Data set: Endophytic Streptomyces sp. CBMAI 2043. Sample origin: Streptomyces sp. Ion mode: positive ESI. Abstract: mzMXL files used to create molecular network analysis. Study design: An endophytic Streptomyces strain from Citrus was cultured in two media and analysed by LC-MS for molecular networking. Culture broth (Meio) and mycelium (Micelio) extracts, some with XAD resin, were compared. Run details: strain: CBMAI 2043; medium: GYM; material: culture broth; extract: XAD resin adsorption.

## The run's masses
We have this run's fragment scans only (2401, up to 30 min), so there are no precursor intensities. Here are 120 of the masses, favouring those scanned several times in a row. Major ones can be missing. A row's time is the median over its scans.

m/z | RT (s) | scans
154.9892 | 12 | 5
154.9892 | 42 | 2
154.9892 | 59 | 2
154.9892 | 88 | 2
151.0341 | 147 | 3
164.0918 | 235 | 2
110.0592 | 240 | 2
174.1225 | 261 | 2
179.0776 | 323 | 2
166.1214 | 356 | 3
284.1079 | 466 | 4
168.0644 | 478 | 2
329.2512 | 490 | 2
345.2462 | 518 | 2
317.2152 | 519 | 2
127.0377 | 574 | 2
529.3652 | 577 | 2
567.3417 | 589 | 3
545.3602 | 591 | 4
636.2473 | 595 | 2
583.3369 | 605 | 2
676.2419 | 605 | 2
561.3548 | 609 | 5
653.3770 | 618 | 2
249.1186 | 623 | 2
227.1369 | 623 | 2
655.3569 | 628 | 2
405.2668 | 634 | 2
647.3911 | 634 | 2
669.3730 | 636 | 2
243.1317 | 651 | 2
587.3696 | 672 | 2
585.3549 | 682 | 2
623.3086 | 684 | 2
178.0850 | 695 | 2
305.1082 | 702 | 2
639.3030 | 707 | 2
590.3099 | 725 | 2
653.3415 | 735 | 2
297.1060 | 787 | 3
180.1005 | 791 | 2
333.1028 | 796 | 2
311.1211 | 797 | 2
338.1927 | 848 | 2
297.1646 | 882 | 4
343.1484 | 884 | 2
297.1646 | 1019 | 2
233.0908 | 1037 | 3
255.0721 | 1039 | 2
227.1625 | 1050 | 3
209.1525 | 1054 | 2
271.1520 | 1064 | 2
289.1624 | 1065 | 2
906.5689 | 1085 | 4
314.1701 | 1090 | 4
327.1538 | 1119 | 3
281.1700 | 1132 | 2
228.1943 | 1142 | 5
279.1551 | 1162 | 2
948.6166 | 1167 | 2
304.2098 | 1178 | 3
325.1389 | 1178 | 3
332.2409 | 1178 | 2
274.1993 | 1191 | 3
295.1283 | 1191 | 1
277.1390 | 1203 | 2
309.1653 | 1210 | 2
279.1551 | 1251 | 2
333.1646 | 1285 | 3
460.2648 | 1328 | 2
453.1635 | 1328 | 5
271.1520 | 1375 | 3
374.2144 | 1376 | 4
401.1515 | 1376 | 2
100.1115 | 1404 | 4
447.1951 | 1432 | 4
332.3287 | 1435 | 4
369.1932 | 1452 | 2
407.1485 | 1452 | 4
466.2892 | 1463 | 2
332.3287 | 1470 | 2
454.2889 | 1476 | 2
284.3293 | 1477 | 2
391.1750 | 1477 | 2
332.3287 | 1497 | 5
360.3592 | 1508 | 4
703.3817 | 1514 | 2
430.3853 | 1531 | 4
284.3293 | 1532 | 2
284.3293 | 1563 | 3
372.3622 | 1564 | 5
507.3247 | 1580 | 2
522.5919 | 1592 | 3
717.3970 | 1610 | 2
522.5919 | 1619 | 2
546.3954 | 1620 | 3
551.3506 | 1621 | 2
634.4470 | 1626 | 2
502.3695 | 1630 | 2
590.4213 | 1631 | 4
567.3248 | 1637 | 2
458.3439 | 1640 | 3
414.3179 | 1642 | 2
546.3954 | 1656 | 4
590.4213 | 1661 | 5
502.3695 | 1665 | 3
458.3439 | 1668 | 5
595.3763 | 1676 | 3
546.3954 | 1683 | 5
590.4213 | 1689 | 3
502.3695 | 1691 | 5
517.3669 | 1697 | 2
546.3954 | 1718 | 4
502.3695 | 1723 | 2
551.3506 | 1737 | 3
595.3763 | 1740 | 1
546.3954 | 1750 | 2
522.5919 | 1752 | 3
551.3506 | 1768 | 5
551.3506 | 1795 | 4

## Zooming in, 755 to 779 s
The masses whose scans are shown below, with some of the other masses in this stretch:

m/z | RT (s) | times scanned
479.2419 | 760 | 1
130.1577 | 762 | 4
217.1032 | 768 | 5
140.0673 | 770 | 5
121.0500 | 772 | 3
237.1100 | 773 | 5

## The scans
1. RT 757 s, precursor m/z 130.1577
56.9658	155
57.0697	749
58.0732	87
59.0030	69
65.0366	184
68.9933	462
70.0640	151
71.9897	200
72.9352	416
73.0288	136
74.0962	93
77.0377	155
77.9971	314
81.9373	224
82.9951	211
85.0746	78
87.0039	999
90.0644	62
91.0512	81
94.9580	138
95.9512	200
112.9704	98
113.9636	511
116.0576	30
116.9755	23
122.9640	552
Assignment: Tentative composition C8H20N+. Some main peaks are unassigned, so the spectrum may be mixed.

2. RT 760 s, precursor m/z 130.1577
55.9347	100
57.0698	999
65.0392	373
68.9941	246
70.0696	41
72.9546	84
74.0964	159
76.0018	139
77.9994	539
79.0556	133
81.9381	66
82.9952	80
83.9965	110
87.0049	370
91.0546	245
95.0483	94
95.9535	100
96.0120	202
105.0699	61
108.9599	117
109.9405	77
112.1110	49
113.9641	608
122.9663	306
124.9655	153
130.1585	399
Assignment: Tentative composition C8H20N+. Some main peaks are unassigned, so the spectrum may be mixed.

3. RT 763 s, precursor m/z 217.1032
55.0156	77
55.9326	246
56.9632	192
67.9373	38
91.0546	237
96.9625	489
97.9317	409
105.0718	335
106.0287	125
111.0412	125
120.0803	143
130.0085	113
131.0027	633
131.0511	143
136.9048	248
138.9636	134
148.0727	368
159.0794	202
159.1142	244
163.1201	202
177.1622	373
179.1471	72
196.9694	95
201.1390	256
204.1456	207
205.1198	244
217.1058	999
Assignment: Fragments with one fitting formula: 91.0546 C7H7+. Often a marker: 91.0546 (benzyl or tropylium); isomers are possible.

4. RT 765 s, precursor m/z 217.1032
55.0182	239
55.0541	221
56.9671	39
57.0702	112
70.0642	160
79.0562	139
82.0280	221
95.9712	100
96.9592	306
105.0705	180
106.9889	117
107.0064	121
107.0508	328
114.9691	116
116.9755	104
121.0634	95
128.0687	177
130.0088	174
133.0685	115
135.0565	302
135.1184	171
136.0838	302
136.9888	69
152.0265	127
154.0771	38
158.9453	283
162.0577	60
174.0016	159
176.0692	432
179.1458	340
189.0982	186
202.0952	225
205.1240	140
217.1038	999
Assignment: Fragments with one fitting formula: 105.0705 C8H9+, 57.0702 C4H9+, 55.0541 C4H7+.

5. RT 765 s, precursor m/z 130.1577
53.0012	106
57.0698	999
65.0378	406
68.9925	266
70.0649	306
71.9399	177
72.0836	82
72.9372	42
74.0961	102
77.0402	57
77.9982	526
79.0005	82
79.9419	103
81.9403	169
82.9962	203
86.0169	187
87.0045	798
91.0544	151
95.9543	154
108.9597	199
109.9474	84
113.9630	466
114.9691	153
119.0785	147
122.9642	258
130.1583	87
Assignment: Ion formula C8H20N+; adduct and structure open. Some main peaks are unassigned, so the spectrum may be mixed.

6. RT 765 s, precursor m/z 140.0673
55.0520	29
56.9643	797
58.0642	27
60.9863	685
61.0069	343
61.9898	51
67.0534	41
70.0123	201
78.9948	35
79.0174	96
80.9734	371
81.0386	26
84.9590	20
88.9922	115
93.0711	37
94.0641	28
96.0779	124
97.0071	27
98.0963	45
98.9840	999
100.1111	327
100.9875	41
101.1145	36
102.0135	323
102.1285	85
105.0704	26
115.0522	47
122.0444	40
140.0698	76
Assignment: Mass differences fit CO2 to 96.0779.

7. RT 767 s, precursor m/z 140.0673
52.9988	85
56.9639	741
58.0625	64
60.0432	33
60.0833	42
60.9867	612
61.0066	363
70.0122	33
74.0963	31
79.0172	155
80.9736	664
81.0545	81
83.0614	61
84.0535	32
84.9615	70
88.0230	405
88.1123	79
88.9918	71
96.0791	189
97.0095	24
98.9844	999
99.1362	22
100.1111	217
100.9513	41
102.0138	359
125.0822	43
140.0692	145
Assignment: Tentative composition C5H11NNaO2+. This spectrum alone may not be enough to confirm it. Some main peaks are unassigned, so the spectrum may be mixed.

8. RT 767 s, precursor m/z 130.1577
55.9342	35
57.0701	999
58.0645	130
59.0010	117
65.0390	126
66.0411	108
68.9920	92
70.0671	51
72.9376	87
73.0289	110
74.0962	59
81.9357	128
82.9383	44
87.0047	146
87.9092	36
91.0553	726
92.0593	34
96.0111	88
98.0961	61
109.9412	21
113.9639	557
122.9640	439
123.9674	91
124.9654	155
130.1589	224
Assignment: Tentative composition C8H20N+. Some main peaks are unassigned, so the spectrum may be mixed.

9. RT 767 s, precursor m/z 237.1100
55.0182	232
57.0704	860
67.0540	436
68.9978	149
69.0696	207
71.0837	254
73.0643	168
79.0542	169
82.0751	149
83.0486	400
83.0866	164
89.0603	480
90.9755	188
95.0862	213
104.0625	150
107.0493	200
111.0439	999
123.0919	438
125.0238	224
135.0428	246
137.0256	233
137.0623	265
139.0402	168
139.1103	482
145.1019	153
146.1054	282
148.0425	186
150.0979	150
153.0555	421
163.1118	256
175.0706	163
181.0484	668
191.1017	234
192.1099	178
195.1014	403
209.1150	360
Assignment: Mass differences fit C2H2O to 195.1014, C4H8 to 181.0484, C2H2O3 to 163.1118. Fragments with one fitting formula: 95.0862 C7H11+, 89.0603 C4H9O2+, 79.0542 C6H7+, 69.0696 C5H9+, 67.0540 C5H7+, 57.0704 C4H9+, 55.0182 C3H3O+. Often a marker: 89.0603 (polyethylene glycol unit); isomers are possible.

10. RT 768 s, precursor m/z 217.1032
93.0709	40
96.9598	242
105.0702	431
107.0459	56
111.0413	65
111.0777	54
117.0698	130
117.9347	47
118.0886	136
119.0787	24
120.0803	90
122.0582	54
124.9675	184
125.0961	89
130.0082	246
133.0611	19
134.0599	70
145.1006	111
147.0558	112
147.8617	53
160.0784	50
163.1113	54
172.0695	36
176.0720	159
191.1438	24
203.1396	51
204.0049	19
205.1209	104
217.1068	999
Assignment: Fragments with one fitting formula: 145.1006 C11H13+, 117.0698 C9H9+, 105.0702 C8H9+.

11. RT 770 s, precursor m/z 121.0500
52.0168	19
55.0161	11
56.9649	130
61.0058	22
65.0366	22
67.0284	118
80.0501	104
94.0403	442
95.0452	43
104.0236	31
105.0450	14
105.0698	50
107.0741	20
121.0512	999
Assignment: [M+H]+ of C5H4N4; best candidate, uncertain: Purine, c1ncc2nc[nH]c2n1. Estimated probability 0.70.
Structure candidates for C5H4N4 [M+H]+, most likely first: Purine, c1ncc2nc[nH]c2n1: 0.70; 2,4,7,8-tetrazabicyclo[4.2.1]nona-1(8),2,4,6(9)-tetraene, C1=NC=Nc2cc1[nH]n2: 0.03; none of these: 0.27
Peaks: 121.0512 = C5H5N4+ precursor; 94.0403 = C4H4N3+ (loss of HCN); 67.0284 = C3H3N2+ (loss of C2H2N2)

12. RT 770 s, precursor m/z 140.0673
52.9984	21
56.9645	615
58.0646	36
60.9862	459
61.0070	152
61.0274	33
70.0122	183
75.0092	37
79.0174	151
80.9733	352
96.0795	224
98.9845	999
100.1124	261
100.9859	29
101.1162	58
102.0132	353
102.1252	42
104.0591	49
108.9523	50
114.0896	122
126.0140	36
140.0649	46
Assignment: Mass differences fit CO2 to 96.0795.

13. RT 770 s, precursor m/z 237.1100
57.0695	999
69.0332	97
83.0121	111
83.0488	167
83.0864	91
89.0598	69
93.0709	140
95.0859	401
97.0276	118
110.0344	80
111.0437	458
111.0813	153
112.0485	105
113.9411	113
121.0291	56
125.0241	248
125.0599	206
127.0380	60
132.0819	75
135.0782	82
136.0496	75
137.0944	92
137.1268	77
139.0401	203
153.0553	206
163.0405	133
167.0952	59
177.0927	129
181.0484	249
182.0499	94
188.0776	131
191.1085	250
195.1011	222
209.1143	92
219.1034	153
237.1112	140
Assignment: Ion formula C13H17O4+; adduct and structure open. Estimated probability 0.99.
Structure candidates for C13H16O4 [M+H]+, most likely first: COc1cc2c(cc1OC)C(=O)CC(C)(C)O2: 0.10; none of these: 0.90
Peaks: 237.1112 = C13H17O4+ precursor; 195.1011 = C11H15O3+ (loss of C2H2O); 153.0553 = C8H9O3+ (loss of C5H8O); 125.0599 = C7H9O2+ (loss of C6H8O2); 125.0241 = C6H5O3+ (loss of C7H12O); 121.0291 = C7H5O2+ (loss of C6H12O2); 111.0813 = C7H11O+ (loss of C6H6O3); 111.0437 = C6H7O2+ (loss of C7H10O2); 97.0276 = C5H5O2+ (loss of C8H12O2); 95.0859 = C7H11+ (loss of C6H6O4); 93.0709 = C7H9+ (loss of C6H8O4); 89.0598 = C4H9O2+ (loss of C9H8O2); 83.0864 = C6H11+ (loss of C7H6O4); 83.0488 = C5H7O+ (loss of C8H10O3); 83.0121 = C4H3O2+ (loss of C9H14O2); 69.0332 = C4H5O+ (loss of C9H12O3); 57.0695 = C4H9+ (loss of C9H8O4)

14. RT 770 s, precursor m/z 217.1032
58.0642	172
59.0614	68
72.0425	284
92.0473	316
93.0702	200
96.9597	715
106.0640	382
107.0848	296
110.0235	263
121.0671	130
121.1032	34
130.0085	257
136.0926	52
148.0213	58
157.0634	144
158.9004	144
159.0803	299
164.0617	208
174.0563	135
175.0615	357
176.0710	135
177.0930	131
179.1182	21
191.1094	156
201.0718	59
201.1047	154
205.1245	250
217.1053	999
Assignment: Fragments with one fitting formula: 107.0848 C8H11+, 93.0702 C7H9+.

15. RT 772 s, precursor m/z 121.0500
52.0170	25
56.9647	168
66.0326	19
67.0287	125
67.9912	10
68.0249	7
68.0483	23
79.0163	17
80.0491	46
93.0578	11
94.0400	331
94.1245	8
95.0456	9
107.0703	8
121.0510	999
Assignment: [M+H]+ of C5H4N4, probably Purine, c1ncc2nc[nH]c2n1. Estimated probability 0.70.
Structure candidates for C5H4N4 [M+H]+, most likely first: Purine, c1ncc2nc[nH]c2n1: 0.70; 2,4,7,8-tetrazabicyclo[4.2.1]nona-1(8),2,4,6(9)-tetraene, C1=NC=Nc2cc1[nH]n2: 0.03; none of these: 0.27
Peaks: 121.0510 = C5H5N4+ precursor; 94.0400 = C4H4N3+ (loss of HCN); 67.0287 = C3H3N2+ (loss of C2H2N2)

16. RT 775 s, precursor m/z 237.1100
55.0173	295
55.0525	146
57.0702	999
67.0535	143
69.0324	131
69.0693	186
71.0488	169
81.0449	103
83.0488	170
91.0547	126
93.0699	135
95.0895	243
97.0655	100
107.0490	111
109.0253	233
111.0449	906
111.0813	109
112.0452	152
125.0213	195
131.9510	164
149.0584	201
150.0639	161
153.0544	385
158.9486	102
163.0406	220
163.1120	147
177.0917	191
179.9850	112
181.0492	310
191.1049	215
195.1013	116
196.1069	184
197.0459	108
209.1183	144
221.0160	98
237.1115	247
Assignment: Ion formula C13H17O4+; adduct and structure open. Estimated probability 0.98.
Peaks: 237.1115 = C13H17O4+ precursor; 209.1183 = C12H17O3+ (loss of CO); 195.1013 = C11H15O3+ (loss of C2H2O); 181.0492 = C9H9O4+ (loss of C4H8); 177.0917 = C11H13O2+ (loss of C2H4O2); 163.1120 = C11H15O+ (loss of C2H2O3); 153.0544 = C8H9O3+ (loss of C5H8O); 111.0813 = C7H11O+ (loss of C6H6O3); 111.0449 = C6H7O2+ (loss of C7H10O2); 107.0490 = C7H7O+ (loss of C6H10O3); 97.0655 = C6H9O+ (loss of C7H8O3); 93.0699 = C7H9+ (loss of C6H8O4); 91.0547 = C7H7+ (loss of C6H10O4); 83.0488 = C5H7O+ (loss of C8H10O3); 71.0488 = C4H7O+ (loss of C9H10O3); 69.0693 = C5H9+ (loss of C8H8O4); 67.0535 = C5H7+ (loss of C8H10O4); 57.0702 = C4H9+ (loss of C9H8O4); 55.0173 = C3H3O+ (loss of C10H14O3)

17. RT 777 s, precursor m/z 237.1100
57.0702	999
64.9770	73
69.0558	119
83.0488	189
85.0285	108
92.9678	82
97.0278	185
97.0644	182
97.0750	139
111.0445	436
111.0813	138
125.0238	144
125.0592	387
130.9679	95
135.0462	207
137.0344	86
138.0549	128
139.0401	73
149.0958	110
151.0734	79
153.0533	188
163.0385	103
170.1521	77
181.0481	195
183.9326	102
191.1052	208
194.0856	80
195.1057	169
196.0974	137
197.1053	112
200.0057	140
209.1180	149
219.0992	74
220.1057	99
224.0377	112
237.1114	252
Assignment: Ion formula C13H17O4+; adduct and structure open. Estimated probability 0.98.
Structure candidates for C13H16O4 [M+H]+, most likely first: COc1cc2c(cc1OC)C(=O)CC(C)(C)O2: 0.14; none of these: 0.86
Peaks: 237.1114 = C13H17O4+ precursor; 209.1180 = C12H17O3+ (loss of CO); 163.0385 = C9H7O3+ (loss of C4H10O); 149.0958 = C10H13O+ (loss of C3H4O3); 125.0592 = C7H9O2+ (loss of C6H8O2); 125.0238 = C6H5O3+ (loss of C7H12O); 111.0813 = C7H11O+ (loss of C6H6O3); 111.0445 = C6H7O2+ (loss of C7H10O2); 97.0644 = C6H9O+ (loss of C7H8O3); 97.0278 = C5H5O2+ (loss of C8H12O2); 85.0285 = C4H5O2+ (loss of C9H12O2); 83.0488 = C5H7O+ (loss of C8H10O3); 57.0702 = C4H9+ (loss of C9H8O4)

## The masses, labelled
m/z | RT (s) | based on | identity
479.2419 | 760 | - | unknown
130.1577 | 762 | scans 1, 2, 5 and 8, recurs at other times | tentatively C8H20N+ (the spectrum may be mixed) (perhaps background, or a peak's tail)
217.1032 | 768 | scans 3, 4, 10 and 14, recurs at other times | unknown (perhaps background, or a peak's tail)
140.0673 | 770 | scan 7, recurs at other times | tentatively C5H11NNaO2+ (the spectrum may be mixed) (perhaps background, or a peak's tail)
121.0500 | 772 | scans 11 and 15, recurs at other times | likely Purine, C5H4N4 [M+H]+ (perhaps background, or a peak's tail)
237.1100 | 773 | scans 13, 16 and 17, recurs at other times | C13H17O4+ (perhaps background, or a peak's tail)